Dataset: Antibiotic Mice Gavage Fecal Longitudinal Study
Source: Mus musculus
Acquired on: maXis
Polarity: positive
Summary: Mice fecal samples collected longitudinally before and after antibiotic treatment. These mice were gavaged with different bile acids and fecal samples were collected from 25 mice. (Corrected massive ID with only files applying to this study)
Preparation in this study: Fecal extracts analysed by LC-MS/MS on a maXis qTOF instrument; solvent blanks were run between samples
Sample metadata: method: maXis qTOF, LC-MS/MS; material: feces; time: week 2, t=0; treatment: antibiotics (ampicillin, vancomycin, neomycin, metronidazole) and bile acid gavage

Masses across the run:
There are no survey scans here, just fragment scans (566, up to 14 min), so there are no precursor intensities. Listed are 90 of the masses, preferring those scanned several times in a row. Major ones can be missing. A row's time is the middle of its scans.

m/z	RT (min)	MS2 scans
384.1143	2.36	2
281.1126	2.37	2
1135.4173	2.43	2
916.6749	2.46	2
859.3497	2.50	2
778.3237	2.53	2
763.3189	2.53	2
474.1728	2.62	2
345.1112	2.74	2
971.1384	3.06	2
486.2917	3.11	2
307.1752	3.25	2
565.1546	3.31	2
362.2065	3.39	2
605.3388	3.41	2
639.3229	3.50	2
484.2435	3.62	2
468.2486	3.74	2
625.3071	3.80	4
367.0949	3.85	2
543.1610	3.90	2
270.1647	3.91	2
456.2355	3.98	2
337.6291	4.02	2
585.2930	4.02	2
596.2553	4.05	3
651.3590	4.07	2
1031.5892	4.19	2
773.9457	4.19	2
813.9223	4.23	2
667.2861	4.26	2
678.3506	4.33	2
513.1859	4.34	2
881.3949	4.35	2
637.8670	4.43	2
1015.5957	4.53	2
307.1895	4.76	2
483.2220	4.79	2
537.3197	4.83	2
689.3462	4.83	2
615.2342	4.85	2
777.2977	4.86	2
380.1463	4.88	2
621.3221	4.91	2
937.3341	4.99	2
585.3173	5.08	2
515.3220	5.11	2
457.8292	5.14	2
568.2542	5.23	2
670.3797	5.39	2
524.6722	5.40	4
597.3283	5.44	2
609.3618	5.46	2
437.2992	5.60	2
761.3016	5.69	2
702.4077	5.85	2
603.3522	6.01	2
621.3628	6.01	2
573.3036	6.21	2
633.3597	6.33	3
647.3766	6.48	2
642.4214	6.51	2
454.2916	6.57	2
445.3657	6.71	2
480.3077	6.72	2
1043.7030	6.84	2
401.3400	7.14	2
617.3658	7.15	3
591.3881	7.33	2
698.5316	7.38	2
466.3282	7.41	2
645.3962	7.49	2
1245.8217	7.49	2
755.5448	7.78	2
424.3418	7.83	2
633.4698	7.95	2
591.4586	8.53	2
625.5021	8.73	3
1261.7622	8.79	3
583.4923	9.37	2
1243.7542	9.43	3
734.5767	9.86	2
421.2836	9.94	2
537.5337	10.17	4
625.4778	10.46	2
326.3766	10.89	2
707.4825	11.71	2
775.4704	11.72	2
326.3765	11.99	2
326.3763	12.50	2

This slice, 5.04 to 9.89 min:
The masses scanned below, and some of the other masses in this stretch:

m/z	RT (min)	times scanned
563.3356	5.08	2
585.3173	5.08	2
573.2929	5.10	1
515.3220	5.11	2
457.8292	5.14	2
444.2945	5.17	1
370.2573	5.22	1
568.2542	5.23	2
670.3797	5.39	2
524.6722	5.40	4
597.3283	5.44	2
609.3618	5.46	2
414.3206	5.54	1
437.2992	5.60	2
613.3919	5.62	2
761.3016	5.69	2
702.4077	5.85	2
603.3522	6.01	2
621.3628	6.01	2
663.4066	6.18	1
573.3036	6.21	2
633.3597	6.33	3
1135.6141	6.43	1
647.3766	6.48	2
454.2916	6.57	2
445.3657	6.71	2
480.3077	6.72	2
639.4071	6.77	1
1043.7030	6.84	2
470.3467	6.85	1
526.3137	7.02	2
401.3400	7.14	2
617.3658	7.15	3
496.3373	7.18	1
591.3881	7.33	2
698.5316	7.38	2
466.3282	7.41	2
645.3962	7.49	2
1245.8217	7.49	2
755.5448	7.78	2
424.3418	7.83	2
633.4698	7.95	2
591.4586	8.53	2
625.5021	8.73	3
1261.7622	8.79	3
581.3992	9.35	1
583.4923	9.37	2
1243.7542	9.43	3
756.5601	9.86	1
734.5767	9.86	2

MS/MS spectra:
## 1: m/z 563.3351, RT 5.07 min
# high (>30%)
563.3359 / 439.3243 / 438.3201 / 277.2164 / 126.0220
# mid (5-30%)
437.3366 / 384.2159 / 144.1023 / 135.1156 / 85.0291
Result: Tentative composition C27H51N2O8S+.
Structure candidates for C27H50N2O8S [M+H]+, most likely first: C[N+](C)(C)CC(CC(=O)[O-])OC(=O)CCCCCCCC=CCCCCCCCC(=O)NCCS(=O)(=O)O (in silico) 0.18; none of these 0.82

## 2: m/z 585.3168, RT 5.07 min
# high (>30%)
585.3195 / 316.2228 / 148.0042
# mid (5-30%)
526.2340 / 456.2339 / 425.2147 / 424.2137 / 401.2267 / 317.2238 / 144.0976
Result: Tentative composition C27H50N2NaO8S+. This ion alone may not settle the call.

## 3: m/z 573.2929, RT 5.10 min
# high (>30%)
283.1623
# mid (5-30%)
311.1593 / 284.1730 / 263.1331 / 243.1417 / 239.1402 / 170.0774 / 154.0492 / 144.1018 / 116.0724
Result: Tentative composition C29H41N4O8+. This scan alone may not settle the call.

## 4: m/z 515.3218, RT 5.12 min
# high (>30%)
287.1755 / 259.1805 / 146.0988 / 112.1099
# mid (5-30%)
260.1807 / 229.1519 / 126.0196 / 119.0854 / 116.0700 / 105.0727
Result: Tentative composition C28H43N4O5+.
Structure candidates for C28H42N4O5 [M+H]+, most likely first: CC(C)CC1NCCN(C(Cc2ccccc2)C(=O)N2CCC(CC(N)=O)C2C(=O)OC(C)(C)C)C1=O 0.15; none of these 0.85

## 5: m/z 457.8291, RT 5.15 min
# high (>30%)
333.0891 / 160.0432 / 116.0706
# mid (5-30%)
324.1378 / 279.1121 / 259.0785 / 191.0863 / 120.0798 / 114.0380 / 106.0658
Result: Fragments with one fitting formula: 116.0706 C5H10NO2+.

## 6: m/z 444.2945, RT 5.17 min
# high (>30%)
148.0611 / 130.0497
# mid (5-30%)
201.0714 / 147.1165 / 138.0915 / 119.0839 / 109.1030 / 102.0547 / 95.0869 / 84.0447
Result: C23H42NO7+; most likely C23H41NO7 as [M+H]+. No structure assigned. Likely class: Carboxylic acids and derivatives.
Structure candidates for C23H41NO7 [M+H]+, most likely first: 2-(17-carboxyheptadecanoylamino)pentanedioic acid, O=C(O)CCCCCCCCCCCCCCCCC(=O)NC(CCC(=O)O)C(=O)O 0.44; CC(C)(C)OC(=O)CCCCCCCCCCCCC(=O)NC(CCC(=O)O)C(=O)O 0.14; none of these 0.42

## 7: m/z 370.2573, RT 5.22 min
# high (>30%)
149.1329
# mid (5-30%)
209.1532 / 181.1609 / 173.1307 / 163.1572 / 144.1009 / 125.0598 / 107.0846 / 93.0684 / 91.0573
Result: Tentative composition C20H36NO5+.

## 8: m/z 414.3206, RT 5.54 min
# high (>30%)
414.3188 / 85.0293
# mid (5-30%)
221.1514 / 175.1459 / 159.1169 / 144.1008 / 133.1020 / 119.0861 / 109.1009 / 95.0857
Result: Fragments are those of a acylcarnitine. Mass fits CAR 16:1;O, C23H43NO5, as [M+H]+.

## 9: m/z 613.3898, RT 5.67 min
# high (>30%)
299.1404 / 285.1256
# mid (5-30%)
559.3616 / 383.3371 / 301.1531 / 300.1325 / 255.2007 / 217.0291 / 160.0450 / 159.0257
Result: Unknown.

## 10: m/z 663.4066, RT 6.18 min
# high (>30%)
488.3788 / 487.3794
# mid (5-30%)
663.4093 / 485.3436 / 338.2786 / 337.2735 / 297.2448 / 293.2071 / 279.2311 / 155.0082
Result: Tentative composition C35H60NaO10+.

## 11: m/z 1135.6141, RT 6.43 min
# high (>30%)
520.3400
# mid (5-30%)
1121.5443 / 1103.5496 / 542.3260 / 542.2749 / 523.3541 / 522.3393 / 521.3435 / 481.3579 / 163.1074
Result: Fragments with one fitting formula: 163.1074 C6H15N2O3+.

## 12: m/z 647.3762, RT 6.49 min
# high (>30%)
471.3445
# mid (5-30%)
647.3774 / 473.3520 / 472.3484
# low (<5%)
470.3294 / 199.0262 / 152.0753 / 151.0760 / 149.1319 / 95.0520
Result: Neutral losses: C6H8O6 to 471.3445. Tentative composition C34H56NaO10+. This ion alone may not settle the call.

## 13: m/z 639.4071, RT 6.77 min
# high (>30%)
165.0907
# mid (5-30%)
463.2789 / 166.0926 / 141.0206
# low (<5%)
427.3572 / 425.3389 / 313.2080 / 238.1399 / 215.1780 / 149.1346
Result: Tentative composition C35H59O10+. This ion alone may not settle the call.

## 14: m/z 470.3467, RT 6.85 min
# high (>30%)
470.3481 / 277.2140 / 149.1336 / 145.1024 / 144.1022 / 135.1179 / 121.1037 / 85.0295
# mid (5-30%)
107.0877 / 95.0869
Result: acylcarnitine; CAR 19:2;O2; C26H47NO6; [M+H]+.

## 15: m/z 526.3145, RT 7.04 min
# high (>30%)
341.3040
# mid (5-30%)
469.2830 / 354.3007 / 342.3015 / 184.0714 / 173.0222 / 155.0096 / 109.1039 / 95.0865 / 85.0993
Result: Tentatively the lipid LPS 18:0 (C24H48NO9P, [M+H]+).

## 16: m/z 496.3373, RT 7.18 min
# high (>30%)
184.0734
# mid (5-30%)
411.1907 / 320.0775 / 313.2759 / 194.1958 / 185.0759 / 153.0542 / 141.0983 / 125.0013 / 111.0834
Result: The ion is C24H51NO7P+. Likely class: Glycerophospholipids. This scan alone may not settle the call.

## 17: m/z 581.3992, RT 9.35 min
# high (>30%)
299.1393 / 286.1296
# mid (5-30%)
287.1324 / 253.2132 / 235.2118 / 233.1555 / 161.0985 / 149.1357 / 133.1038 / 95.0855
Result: Fragments with one fitting formula: 95.0855 C7H11+.

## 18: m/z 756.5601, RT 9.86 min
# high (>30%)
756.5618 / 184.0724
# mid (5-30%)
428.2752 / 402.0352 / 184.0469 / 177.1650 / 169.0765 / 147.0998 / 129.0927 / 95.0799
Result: Fragments with one fitting formula: 169.0765 C11H9N2+.

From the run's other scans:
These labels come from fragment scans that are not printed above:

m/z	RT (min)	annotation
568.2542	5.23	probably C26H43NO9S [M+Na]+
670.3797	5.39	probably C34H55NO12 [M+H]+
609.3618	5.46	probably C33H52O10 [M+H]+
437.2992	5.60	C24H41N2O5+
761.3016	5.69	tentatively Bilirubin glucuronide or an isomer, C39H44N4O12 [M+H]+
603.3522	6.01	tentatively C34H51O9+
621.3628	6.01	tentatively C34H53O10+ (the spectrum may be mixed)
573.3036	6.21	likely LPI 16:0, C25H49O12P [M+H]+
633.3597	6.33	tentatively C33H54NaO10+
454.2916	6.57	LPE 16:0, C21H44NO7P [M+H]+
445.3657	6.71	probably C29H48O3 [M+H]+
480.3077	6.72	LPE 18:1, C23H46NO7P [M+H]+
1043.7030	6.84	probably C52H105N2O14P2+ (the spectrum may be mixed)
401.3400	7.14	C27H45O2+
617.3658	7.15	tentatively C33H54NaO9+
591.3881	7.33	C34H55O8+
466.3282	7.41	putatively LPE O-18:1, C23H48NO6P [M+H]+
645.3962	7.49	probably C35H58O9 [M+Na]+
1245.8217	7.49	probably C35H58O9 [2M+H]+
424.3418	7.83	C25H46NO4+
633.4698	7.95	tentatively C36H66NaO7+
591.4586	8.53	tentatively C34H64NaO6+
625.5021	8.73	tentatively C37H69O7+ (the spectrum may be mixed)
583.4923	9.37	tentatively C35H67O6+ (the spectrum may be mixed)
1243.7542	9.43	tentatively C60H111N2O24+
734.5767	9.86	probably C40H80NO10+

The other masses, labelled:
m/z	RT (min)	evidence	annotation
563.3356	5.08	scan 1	tentatively C27H51N2O8S+
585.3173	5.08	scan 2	tentatively C27H50N2NaO8S+
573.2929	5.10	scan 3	tentatively C29H41N4O8+
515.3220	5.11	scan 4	tentatively C28H43N4O5+
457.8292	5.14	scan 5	not assigned
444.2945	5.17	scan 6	probably C23H41NO7 [M+H]+
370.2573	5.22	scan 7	tentatively C20H36NO5+
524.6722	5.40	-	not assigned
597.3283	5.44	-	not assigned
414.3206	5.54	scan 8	CAR 16:1;O, C23H43NO5 [M+H]+
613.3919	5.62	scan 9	not assigned
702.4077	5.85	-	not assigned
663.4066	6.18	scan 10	tentatively C35H60NaO10+
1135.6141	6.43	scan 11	not assigned
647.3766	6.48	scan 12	tentatively C34H56NaO10+
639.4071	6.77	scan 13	tentatively C35H59O10+
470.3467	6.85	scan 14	CAR 19:2;O2, C26H47NO6 [M+H]+
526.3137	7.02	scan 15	tentatively LPS 18:0, C24H48NO9P [M+H]+
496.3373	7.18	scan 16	probably C24H51NO7P+
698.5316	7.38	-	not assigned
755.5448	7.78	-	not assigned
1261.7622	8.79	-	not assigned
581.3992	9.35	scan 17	not assigned
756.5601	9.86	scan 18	not assigned